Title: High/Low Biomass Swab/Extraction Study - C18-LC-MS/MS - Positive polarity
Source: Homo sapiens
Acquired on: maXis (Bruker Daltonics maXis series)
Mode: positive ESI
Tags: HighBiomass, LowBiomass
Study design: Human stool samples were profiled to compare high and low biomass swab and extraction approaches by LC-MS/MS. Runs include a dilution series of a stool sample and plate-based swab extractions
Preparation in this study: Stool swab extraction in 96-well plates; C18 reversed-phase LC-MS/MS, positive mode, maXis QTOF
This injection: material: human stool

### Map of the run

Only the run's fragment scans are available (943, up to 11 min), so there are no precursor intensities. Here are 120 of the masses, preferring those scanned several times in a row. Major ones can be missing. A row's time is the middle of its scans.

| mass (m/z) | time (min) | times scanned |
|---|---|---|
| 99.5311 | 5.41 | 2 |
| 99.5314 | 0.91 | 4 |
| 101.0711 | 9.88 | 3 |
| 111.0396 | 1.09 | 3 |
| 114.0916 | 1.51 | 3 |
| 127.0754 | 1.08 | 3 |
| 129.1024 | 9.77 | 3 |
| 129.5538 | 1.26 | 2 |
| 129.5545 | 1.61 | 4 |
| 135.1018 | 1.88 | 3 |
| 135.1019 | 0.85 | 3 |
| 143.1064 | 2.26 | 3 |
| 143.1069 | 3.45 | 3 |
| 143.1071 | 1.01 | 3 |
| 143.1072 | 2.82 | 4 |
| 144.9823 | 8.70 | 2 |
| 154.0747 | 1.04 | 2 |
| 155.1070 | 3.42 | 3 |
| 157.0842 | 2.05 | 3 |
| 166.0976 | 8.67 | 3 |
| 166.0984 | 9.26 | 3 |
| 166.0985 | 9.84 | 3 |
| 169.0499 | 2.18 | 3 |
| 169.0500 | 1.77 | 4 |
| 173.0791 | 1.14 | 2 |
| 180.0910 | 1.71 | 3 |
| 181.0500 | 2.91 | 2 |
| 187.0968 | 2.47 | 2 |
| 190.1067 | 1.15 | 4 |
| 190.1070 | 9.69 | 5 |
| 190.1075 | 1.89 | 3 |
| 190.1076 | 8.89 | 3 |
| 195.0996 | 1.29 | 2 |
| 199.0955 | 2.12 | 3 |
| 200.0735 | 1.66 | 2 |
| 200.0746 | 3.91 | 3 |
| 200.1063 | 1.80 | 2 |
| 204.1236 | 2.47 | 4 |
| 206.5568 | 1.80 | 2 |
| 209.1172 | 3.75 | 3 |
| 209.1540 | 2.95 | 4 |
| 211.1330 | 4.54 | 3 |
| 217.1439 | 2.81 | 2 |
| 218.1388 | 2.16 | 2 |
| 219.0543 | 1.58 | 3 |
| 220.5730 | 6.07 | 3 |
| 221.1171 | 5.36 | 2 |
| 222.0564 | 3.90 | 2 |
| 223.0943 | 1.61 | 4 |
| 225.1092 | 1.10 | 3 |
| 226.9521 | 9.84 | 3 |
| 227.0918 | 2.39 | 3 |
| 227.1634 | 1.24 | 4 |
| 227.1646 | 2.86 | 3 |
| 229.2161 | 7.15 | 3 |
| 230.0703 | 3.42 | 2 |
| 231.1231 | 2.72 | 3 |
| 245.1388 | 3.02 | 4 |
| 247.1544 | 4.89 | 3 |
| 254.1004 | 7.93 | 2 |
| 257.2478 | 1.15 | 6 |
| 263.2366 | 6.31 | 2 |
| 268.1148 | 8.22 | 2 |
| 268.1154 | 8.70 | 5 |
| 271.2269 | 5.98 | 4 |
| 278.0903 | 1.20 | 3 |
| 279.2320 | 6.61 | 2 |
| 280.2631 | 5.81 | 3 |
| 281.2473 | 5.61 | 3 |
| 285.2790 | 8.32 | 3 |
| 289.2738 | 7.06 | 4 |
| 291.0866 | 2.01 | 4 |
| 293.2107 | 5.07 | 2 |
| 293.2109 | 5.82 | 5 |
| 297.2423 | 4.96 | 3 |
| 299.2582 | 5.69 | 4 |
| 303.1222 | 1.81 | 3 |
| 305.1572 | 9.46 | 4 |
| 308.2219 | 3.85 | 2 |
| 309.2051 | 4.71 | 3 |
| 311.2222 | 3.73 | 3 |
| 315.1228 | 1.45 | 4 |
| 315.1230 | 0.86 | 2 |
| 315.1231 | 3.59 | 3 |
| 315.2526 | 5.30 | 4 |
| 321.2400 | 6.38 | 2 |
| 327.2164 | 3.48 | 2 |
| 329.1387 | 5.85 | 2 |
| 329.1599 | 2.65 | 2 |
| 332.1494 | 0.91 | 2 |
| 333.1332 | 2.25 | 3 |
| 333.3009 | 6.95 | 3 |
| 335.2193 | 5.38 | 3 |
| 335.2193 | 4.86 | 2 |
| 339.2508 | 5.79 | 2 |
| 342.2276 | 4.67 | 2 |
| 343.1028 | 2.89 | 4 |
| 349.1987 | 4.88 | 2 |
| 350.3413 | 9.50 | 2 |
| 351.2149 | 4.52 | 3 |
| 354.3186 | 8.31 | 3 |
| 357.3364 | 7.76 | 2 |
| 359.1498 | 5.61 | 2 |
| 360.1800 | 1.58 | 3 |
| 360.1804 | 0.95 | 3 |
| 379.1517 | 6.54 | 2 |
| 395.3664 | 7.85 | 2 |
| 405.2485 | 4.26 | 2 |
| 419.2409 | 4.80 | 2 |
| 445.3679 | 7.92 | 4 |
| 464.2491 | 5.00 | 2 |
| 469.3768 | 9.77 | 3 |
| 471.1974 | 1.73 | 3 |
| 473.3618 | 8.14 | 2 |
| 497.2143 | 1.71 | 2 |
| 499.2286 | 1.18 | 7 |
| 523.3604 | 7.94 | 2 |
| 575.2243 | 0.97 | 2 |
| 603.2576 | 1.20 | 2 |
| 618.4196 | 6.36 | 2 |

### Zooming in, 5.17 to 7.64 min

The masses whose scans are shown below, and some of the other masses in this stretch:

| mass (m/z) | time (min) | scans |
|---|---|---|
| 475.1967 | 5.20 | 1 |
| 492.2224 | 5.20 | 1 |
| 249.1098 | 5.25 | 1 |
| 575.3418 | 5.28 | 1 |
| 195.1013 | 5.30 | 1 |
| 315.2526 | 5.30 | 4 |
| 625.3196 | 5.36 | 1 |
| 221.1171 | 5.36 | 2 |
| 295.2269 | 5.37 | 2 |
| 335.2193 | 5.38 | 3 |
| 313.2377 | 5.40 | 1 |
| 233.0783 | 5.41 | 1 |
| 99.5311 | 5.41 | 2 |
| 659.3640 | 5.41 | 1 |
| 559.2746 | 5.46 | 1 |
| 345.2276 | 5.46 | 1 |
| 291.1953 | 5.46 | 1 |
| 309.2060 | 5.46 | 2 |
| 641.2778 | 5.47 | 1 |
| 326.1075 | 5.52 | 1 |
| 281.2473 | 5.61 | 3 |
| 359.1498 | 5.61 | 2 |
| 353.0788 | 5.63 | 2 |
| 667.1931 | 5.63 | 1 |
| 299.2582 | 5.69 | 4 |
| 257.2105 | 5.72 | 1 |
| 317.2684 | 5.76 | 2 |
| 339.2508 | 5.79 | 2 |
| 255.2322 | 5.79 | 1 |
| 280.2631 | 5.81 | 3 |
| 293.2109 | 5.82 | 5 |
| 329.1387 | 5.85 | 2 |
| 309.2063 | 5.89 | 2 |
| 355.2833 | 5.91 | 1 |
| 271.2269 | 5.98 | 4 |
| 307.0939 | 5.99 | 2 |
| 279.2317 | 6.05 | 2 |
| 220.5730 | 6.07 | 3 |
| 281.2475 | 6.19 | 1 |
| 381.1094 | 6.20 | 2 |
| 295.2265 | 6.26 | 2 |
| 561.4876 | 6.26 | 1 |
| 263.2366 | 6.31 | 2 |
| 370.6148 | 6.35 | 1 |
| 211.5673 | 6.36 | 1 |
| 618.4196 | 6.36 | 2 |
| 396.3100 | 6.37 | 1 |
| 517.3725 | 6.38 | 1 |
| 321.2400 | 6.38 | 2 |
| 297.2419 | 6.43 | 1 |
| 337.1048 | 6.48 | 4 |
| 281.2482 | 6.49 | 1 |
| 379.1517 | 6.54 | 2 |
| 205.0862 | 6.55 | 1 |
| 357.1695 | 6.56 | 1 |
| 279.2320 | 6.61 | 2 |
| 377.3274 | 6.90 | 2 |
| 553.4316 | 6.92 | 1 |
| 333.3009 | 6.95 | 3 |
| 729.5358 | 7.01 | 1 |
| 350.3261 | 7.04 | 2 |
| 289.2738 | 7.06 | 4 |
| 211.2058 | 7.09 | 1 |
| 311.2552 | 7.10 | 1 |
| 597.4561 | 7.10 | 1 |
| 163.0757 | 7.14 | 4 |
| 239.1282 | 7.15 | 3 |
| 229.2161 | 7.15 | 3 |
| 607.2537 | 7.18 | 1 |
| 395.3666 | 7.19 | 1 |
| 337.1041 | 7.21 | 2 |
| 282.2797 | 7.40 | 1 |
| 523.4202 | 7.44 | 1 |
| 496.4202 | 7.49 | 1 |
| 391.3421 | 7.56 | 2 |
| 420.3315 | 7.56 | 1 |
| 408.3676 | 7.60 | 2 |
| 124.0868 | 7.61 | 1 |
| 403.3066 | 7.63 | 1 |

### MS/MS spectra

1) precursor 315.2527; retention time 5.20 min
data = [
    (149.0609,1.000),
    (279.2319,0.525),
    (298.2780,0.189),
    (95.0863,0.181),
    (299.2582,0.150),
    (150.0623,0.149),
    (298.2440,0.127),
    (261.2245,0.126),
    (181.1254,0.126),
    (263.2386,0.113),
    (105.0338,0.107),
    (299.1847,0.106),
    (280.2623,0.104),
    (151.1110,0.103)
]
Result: Best ion formula, uncertain: C18H35O4+.

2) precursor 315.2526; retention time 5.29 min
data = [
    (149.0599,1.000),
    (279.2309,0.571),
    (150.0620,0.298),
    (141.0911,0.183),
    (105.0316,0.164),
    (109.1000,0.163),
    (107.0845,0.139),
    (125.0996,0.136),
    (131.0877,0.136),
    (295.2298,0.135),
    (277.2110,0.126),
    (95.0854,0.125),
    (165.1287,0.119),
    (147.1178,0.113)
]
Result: Best ion formula, uncertain: C18H35O4+.

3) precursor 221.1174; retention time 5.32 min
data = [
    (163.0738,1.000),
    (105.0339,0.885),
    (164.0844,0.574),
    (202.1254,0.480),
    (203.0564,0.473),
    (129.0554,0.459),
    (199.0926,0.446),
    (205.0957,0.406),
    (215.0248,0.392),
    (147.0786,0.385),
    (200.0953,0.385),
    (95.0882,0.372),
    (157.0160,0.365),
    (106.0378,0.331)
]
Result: Composition C13H17O3+; not identified further. Some main peaks are unassigned, so the spectrum may be mixed.

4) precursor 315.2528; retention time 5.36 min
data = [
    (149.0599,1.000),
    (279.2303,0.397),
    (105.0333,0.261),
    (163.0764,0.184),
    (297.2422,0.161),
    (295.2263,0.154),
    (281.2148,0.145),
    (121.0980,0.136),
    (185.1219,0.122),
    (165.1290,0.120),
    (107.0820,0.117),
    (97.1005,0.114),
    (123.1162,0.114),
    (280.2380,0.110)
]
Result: Likely formula C18H34O4 ([M+H]+, ion C18H35O4+).

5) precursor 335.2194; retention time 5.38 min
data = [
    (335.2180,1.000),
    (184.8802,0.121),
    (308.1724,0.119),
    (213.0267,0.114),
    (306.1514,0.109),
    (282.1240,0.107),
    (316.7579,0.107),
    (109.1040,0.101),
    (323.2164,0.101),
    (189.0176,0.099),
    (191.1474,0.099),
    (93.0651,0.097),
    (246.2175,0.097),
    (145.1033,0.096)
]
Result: Composition C18H32NaO4+; not identified further. This ion alone may not settle the call.

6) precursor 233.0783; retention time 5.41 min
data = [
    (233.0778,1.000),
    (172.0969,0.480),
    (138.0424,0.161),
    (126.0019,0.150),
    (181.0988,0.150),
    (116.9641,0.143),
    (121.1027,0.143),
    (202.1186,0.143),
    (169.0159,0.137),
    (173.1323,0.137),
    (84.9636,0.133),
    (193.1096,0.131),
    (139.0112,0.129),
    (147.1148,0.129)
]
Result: Best ion formula, uncertain: C11H14NaO4+. This ion alone may not settle the call. Some main peaks are unassigned, so the spectrum may be mixed.

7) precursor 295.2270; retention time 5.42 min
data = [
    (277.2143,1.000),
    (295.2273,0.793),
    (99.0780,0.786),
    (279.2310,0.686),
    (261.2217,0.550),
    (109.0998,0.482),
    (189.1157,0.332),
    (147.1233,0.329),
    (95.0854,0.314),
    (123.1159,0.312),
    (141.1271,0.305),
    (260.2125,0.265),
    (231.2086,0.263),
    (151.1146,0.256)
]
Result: Composition C18H31O3+; not identified further.

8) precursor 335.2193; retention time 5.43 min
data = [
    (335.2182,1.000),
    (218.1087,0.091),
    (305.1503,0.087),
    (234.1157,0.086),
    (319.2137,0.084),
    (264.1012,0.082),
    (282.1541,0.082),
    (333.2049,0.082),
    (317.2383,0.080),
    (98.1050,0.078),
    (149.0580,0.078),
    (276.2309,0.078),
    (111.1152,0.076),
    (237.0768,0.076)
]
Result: Composition C18H32NaO4+; not identified further. This ion alone may not settle the call.

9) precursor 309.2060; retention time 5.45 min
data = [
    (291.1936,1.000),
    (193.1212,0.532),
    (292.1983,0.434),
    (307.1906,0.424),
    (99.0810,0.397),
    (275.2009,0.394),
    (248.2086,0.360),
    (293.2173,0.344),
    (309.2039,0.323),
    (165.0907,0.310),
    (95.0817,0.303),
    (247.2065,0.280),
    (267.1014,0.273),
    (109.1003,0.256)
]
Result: Best ion formula, uncertain: C18H29O4+.

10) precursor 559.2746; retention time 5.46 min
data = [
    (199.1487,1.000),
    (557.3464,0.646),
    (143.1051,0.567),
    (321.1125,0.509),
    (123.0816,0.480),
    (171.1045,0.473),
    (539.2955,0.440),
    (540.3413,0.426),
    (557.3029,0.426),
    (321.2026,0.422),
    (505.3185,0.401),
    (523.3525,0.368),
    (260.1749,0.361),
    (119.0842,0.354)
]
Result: Small ions: 123.0816 C8H11O+.

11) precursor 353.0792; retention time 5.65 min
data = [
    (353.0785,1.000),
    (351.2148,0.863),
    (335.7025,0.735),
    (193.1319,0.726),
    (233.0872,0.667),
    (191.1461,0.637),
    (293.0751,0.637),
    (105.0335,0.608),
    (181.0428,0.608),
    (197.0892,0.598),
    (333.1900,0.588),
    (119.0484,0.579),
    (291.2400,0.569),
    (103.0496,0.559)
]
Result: Best ion formula, uncertain: C18H18KO5+. This ion alone may not settle the call. Some main peaks are unassigned, so the spectrum may be mixed.

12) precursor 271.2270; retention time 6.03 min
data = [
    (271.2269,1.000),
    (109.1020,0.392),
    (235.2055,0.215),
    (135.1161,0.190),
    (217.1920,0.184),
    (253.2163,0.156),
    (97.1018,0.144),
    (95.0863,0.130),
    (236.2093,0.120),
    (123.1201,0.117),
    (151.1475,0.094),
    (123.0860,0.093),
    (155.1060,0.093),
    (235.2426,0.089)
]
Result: Composition C16H31O3+; not identified further.

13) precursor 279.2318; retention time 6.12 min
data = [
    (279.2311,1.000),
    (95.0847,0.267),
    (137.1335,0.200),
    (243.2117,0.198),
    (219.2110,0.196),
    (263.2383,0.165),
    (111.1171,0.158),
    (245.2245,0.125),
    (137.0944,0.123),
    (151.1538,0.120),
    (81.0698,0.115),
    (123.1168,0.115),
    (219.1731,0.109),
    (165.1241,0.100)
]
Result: Composition C18H31O2+; not identified further.

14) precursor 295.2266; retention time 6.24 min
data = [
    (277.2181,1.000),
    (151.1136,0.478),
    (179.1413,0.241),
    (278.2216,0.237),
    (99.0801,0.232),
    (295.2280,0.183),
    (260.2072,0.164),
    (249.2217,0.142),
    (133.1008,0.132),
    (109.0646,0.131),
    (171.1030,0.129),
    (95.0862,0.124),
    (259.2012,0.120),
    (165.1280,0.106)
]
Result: Likely formula C18H30O3 ([M+H]+, ion C18H31O3+). (p = 0.71).
Fragment ions: 95.0862 C7H11+; 99.0801 C6H11O+ loss of C12H20O2; 109.0646 C7H9O+ loss of C11H22O2; 133.1008 C10H13+ loss of C8H18O3; 165.1280 C11H17O+ loss of C7H14O2; 171.1030 C9H15O3+ loss of C9H16; 249.2217 C17H29O+ loss of CH2O2; 277.2181 C18H29O2+ loss of H2O; 295.2280 C18H31O3+ (precursor)

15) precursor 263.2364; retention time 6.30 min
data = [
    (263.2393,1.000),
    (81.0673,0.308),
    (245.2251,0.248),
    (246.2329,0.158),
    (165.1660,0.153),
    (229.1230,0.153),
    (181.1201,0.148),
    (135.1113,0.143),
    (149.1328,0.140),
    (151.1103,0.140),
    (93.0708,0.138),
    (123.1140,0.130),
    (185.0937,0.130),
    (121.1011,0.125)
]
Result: Composition C18H31O+; not identified further.

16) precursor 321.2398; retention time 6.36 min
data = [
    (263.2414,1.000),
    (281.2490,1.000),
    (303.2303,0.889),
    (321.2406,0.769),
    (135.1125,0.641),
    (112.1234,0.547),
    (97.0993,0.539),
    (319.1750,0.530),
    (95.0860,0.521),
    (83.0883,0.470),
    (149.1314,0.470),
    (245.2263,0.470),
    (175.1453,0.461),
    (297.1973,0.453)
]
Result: Mass differences fit H2O to 303.2303. Small ions: 95.0860 C7H11+.

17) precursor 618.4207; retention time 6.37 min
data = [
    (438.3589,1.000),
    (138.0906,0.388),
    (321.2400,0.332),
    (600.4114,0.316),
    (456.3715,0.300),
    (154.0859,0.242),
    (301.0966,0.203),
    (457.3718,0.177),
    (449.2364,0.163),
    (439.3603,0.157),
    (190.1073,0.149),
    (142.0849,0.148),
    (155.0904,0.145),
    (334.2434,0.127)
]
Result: A weak lead: HexCer 26:2;O4, C32H59NO10, [M+H]+. (p = 0.57).
Fragment ions: 138.0906 C8H12NO+; 142.0849 C7H12NO2+; 154.0859 C8H12NO2+; 190.1073 C8H16NO4+; 321.2400 C20H33O3+; 438.3589 C26H48NO4+ loss of C6H12O6; 449.2364 C21H37O10+ loss of C11H23N; 456.3715 C26H50NO5+ loss of C6H10O5; 457.3718 C30H49O3+; 600.4114 C32H58NO9+ loss of H2O

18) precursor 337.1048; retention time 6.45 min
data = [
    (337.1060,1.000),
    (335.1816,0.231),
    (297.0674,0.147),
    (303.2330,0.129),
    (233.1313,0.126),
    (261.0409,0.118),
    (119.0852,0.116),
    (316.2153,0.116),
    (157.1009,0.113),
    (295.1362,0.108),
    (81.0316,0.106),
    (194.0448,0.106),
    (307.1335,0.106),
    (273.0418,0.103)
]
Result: Best ion formula, uncertain: C18H18NaO5+. This ion alone may not settle the call.

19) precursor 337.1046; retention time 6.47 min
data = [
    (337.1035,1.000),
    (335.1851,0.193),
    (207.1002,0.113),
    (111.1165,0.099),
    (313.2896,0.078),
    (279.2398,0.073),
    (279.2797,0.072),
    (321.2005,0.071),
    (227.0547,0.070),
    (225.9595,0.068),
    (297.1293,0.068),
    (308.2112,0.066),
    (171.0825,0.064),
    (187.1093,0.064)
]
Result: Best ion formula, uncertain: C18H18NaO5+. This ion alone may not settle the call.

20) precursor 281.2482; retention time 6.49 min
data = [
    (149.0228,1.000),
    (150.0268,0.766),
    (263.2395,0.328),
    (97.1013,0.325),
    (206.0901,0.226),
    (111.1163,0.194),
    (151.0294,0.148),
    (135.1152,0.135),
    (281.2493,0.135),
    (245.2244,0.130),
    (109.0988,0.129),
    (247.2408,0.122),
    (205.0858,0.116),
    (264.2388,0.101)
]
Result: Best ion formula, uncertain: C18H33O2+. Some main peaks are unassigned, so the spectrum may be mixed.

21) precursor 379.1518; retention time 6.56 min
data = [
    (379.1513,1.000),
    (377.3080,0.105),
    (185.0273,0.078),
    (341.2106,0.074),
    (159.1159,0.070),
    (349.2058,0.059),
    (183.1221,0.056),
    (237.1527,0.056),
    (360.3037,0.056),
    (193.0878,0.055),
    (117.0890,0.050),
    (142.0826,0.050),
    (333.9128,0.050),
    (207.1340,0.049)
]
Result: Composition C21H24NaO5+; not identified further. This ion alone may not settle the call.

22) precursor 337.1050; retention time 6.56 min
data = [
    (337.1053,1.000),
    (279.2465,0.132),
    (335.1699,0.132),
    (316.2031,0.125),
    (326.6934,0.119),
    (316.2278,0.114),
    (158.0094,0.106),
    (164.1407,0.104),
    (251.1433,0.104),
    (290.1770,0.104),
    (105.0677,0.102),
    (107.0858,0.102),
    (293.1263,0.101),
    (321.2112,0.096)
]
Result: Best ion formula, uncertain: C18H18NaO5+. This ion alone may not settle the call.

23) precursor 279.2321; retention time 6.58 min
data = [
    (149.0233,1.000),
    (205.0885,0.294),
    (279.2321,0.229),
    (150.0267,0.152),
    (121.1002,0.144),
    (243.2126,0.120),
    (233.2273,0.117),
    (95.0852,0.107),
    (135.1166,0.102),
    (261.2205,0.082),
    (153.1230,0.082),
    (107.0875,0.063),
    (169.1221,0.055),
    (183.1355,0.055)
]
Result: Best ion formula, uncertain: C18H31O2+. Some main peaks are unassigned, so the spectrum may be mixed.

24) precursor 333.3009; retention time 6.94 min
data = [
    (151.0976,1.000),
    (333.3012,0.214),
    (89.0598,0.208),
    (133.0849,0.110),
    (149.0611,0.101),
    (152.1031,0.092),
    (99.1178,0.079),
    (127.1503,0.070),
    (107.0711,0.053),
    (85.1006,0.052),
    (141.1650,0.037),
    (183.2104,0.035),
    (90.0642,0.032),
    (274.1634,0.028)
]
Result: Tentatively 2-[2-(2-tridecoxyethoxy)ethoxy]ethanol, CCCCCCCCCCCCCOCCOCCOCCO or a related isomer (C19H40O4, [M+H]+). (p = 0.51).
Possible structures for C19H40O4 [M+H]+ (probability): 2-[2-(2-tridecoxyethoxy)ethoxy]ethanol, CCCCCCCCCCCCCOCCOCCOCCO: 41%; something else: 59%
Fragment ions: 85.1006 C6H13+; 99.1178 C7H15+; 107.0711 C4H11O3+; 151.0976 C6H15O4+ loss of C13H26; 333.3012 C19H41O4+ (precursor)

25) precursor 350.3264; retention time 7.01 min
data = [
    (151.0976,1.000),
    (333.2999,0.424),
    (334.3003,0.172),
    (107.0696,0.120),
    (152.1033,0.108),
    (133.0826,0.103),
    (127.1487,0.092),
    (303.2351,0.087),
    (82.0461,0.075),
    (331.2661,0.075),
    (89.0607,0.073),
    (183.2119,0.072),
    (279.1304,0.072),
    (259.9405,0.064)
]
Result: Tentatively 2-[2-(2-tridecoxyethoxy)ethoxy]ethanol, CCCCCCCCCCCCCOCCOCCOCCO or a related isomer (C19H40O4, [M+NH4]+). (p = 0.69).
Fragment ions: 107.0696 C4H11O3+; 127.1487 C9H19+; 151.0976 C6H15O4+ loss of C13H29N; 183.2119 C13H27+; 333.2999 C19H41O4+ loss of NH3

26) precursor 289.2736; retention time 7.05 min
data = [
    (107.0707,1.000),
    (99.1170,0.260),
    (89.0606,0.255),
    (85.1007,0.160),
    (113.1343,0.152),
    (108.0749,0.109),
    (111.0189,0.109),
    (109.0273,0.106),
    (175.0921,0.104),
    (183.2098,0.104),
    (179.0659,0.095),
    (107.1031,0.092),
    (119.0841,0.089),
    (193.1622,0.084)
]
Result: Best ion formula, uncertain: C17H37O3+. A better scan would help confirm this. (p = 0.80).
Fragment ions: 85.1007 C6H13+; 99.1170 C7H15+ loss of C10H22O3; 107.0707 C4H11O3+ loss of C13H26; 183.2098 C13H27+ loss of C4H10O3

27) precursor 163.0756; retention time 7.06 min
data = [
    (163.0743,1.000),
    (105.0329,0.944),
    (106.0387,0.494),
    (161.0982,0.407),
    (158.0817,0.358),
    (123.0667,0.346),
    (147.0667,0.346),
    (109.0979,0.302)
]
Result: Likely formula C10H10O2 ([M+H]+, ion C10H11O2+). Some main peaks are unassigned, so the spectrum may be mixed.

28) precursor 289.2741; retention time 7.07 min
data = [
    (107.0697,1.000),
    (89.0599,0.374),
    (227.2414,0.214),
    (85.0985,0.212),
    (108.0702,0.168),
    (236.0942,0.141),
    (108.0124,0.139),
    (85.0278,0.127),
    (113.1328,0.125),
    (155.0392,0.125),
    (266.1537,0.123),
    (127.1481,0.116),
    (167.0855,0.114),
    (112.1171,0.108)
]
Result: Small ions: 127.1481 C9H19+, 113.1328 C8H17+, 107.0697 C4H11O3+, 89.0599 C4H9O2+.

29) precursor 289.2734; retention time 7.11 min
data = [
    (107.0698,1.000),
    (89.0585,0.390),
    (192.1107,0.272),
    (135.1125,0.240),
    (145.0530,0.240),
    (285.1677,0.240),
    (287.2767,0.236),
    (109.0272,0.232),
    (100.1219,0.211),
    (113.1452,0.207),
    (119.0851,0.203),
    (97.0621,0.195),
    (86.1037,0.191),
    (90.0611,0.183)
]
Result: Best ion formula, uncertain: C17H37O3+. A better scan would help confirm this. Some main peaks are unassigned, so the spectrum may be mixed.

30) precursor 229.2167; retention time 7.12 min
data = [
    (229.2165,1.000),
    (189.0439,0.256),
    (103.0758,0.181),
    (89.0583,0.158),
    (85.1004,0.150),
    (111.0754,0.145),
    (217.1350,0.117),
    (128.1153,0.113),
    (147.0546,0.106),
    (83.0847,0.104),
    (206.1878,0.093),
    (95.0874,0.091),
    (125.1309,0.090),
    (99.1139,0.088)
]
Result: Best ion formula, uncertain: C14H29O2+.

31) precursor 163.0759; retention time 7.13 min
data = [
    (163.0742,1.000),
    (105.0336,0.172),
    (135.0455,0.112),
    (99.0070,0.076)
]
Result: Likely formula C10H10O2 ([M+H]+, ion C10H11O2+). (p = 0.79).
Possible structures for C10H10O2 [M+H]+ (probability): Benzoylacetone, CC(=O)CC(=O)c1ccccc1: 13%; Allyl benzoate, C=CCOC(=O)c1ccccc1: 13%; 2-ethoxy-4-ethynylphenol, C#Cc1ccc(O)c(OCC)c1: 8%; something else: 66%
Fragment ions: 105.0336 C7H5O+ loss of C3H6O; 135.0455 C8H7O2+ loss of C2H4; 163.0742 C10H11O2+ (precursor)

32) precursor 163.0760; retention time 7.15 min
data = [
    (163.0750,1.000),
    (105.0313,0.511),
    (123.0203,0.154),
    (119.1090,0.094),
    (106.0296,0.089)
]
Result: Best ion formula, uncertain: C10H11O2+. A better scan would help confirm this.

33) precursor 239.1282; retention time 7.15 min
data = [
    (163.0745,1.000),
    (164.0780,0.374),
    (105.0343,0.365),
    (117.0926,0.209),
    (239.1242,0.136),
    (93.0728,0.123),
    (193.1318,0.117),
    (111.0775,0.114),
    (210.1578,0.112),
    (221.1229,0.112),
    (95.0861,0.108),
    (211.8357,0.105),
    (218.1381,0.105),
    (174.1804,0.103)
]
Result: Likely formula C13H18O4 ([M+H]+, ion C13H19O4+). A better scan would help confirm this. (p = 0.77).
Possible structures for C13H18O4 [M+H]+ (probability): 1-(2-hydroxypropoxy)propan-2-yl benzoate, CC(O)COCC(C)OC(=O)c1ccccc1: 28%; 1-(1-hydroxypropan-2-yloxy)propan-2-yl benzoate, CC(CO)OCC(C)OC(=O)c1ccccc1: 6%; something else: 66%
Fragment ions: 95.0861 C7H11+ loss of C6H8O4; 105.0343 C7H5O+ loss of C6H14O3; 117.0926 C6H13O2+ loss of C7H6O2; 163.0745 C10H11O2+ loss of C3H8O2

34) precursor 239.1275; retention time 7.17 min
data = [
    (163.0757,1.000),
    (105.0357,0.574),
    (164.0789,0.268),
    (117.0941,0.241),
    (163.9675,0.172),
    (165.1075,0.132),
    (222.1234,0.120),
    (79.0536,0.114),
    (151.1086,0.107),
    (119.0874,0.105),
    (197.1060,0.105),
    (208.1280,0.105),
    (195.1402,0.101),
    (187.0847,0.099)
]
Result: Composition C13H19O4+; not identified further. A better scan would help confirm this. Some main peaks are unassigned, so the spectrum may be mixed.

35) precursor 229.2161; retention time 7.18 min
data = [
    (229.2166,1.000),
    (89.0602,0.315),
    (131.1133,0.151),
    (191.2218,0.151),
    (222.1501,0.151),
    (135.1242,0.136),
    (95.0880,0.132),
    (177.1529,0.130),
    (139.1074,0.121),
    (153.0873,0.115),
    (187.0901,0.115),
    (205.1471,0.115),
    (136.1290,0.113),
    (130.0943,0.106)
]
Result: Likely formula C14H28O2 ([M+H]+, ion C14H29O2+). Some main peaks are unassigned, so the spectrum may be mixed.

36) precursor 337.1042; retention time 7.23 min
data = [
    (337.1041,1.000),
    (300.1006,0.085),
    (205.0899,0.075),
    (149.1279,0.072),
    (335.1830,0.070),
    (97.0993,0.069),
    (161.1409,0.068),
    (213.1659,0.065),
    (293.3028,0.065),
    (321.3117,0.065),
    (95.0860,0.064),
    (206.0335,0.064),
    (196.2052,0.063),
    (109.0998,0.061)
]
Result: Composition C18H18NaO5+; not identified further. This ion alone may not settle the call.

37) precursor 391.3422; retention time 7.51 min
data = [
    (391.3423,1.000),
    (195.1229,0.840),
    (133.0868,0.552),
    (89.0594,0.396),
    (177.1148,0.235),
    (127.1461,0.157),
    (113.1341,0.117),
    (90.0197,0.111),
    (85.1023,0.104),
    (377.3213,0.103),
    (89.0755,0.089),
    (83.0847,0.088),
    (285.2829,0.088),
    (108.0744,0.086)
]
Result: Likely formula C22H46O5 ([M+H]+, ion C22H47O5+). (p = 0.77).
Possible structures for C22H46O5 [M+H]+ (probability): 2-[2-[2-(2-tetradecoxyethoxy)ethoxy]ethoxy]ethanol, CCCCCCCCCCCCCCOCCOCCOCCOCCO: 38%; 1-[2-[2-[2-(2-hexoxyethoxy)ethoxy]ethoxy]ethoxy]octane, CCCCCCCCOCCOCCOCCOCCOCCCCCC: 8%; 1-[2-[2-[2-(2-heptoxyethoxy)ethoxy]ethoxy]ethoxy]heptane, CCCCCCCOCCOCCOCCOCCOCCCCCCC: 7%; 2-[2-[2-(2-tetradecan-6-yloxyethoxy)ethoxy]ethoxy]ethanol, CCCCCCCCC(CCCCC)OCCOCCOCCOCCO: 5%; 2-[2-[2-(2-tetradecan-7-yloxyethoxy)ethoxy]ethoxy]ethanol, CCCCCCCC(CCCCCC)OCCOCCOCCOCCO: 4%; something else: 38%
Fragment ions: 83.0847 C6H11+; 85.1023 C6H13+; 195.1229 C8H19O5+ loss of C14H28; 391.3423 C22H47O5+ (precursor)

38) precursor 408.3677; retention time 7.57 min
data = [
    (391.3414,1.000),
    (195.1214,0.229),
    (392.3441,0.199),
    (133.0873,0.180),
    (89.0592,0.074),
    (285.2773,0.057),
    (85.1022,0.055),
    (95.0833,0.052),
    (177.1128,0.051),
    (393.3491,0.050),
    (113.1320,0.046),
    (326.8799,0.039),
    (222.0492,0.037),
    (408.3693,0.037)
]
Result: Comes out with scan 37, and together they fit one molecule, C22H46O5, as [M+H]+ there and [M+NH4]+ here. Tentatively 2-[2-[2-(2-tetradecoxyethoxy)ethoxy]ethoxy]ethanol, CCCCCCCCCCCCCCOCCOCCOCCOCCO or a related isomer (C22H46O5, [M+NH4]+). (p = 0.58). Class: Organooxygen compounds.
Fragment ions: 85.1022 C6H13+; 113.1320 C8H17+; 195.1214 C8H19O5+; 391.3414 C22H47O5+ loss of NH3; 408.3693 C22H50NO5+ (precursor)

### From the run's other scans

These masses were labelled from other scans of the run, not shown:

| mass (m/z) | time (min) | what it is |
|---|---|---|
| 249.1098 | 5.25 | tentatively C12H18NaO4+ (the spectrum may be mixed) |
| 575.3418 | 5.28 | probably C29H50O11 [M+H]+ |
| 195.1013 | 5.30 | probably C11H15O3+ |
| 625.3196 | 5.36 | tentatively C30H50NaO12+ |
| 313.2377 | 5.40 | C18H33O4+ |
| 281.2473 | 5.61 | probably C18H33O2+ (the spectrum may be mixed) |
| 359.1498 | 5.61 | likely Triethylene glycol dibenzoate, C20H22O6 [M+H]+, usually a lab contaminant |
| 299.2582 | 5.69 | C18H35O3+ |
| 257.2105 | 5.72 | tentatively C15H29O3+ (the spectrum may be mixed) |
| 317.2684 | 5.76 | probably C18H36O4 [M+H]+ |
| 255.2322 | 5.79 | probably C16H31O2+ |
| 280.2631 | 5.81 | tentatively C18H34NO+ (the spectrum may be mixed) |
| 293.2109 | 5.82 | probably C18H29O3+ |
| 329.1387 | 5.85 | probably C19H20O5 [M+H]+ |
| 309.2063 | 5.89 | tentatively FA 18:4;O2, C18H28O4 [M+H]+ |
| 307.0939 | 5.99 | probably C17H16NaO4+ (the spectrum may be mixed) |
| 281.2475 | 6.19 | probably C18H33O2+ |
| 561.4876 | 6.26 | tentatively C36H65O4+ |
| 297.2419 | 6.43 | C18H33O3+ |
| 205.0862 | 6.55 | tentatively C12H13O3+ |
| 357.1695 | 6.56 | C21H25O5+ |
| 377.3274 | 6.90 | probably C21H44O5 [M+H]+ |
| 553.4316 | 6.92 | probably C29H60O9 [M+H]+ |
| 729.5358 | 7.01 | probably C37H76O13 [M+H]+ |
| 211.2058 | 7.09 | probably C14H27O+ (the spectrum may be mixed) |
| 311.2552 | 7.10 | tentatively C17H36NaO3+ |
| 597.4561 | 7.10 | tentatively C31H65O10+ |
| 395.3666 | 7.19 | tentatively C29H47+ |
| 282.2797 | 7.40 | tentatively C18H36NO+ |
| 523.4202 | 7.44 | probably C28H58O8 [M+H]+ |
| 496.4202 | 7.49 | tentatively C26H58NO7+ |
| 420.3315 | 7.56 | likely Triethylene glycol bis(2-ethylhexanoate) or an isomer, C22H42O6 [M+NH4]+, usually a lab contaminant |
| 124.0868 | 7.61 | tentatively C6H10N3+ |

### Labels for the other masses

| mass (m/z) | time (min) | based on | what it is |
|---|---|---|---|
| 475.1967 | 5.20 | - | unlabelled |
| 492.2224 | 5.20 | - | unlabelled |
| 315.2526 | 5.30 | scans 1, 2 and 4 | probably C18H34O4 [M+H]+ |
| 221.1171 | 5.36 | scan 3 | probably C13H17O3+ (the spectrum may be mixed) |
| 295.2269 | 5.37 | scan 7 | probably C18H31O3+ |
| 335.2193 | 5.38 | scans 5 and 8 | probably C18H32NaO4+ |
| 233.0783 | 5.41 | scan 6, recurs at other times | tentatively C11H14NaO4+ (the spectrum may be mixed) (perhaps background, or a peak's tail) |
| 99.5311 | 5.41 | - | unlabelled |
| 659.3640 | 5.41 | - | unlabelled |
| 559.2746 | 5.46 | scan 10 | unlabelled |
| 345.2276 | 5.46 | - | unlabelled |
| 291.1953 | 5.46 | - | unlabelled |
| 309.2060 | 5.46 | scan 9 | tentatively C18H29O4+ |
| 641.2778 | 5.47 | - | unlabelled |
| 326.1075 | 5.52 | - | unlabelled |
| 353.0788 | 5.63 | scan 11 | tentatively C18H18KO5+ (the spectrum may be mixed) |
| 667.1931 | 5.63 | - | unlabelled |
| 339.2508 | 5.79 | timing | probably [M+Na]+ of the molecule that gives 317.2684 (C18H36O4) |
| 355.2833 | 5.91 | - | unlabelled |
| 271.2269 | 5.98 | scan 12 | probably C16H31O3+ |
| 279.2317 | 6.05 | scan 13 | probably C18H31O2+ |
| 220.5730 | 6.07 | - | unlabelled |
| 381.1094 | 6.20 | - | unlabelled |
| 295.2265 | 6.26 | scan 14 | probably C18H30O3 [M+H]+ |
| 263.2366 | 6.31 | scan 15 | probably C18H31O+ |
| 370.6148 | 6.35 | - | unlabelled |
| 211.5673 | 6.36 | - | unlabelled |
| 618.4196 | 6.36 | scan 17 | tentatively HexCer 26:2;O4, C32H59NO10 [M+H]+ |
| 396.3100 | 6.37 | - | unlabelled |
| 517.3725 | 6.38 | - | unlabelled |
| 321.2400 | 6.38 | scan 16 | unlabelled |
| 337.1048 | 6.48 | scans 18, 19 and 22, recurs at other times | tentatively C18H18NaO5+ (perhaps background, or a peak's tail) |
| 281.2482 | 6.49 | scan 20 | tentatively C18H33O2+ (the spectrum may be mixed) |
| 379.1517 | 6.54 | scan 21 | probably C21H24NaO5+ |
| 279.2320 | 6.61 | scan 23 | tentatively C18H31O2+ (the spectrum may be mixed) |
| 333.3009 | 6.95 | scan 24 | tentatively 2-[2-(2-tridecoxyethoxy)ethoxy]ethanol or an isomer, C19H40O4 [M+H]+, usually a lab contaminant |
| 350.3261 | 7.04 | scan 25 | tentatively 2-[2-(2-tridecoxyethoxy)ethoxy]ethanol or an isomer, C19H40O4 [M+NH4]+, usually a lab contaminant |
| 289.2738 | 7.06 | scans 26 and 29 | tentatively C17H37O3+ |
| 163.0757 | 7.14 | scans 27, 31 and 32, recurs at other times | probably C10H10O2 [M+H]+ (the spectrum may be mixed) (perhaps background, or a peak's tail) |
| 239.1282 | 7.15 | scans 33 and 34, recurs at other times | probably C13H18O4 [M+H]+ (perhaps background, or a peak's tail) |
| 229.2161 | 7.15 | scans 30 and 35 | probably C14H28O2 [M+H]+ (the spectrum may be mixed) |
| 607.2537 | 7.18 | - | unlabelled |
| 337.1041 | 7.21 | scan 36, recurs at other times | probably C18H18NaO5+ (perhaps background, or a peak's tail) |
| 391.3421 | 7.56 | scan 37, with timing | probably [M+H]+ of the molecule that gives 408.3676 (C22H46O5), usually a lab contaminant |
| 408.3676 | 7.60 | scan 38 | tentatively 2-[2-[2-(2-tetradecoxyethoxy)ethoxy]ethoxy]ethanol or an isomer, C22H46O5 [M+NH4]+, usually a lab contaminant |
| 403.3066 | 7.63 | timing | probably [M+H]+ of the molecule that gives 420.3315 (likely Triethylene glycol bis(2-ethylhexanoate) or an isomer), usually a lab contaminant |

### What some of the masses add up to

- At 5.76 min, 2 masses probably come from one molecule, C18H36O4: 317.2684 [M+H]+ and 339.2508 [M+Na]+.
- At 7.56 min, 2 masses probably come from one molecule, likely Triethylene glycol bis(2-ethylhexanoate) or an isomer (C22H42O6), usually a lab contaminant: 420.3315 [M+NH4]+ and 403.3066 [M+H]+.
- At 7.60 min, 2 masses probably come from one molecule, tentatively 2-[2-[2-(2-tetradecoxyethoxy)ethoxy]ethoxy]ethanol or an isomer (C22H46O5), usually a lab contaminant: 408.3676 [M+NH4]+ and 391.3421 [M+H]+.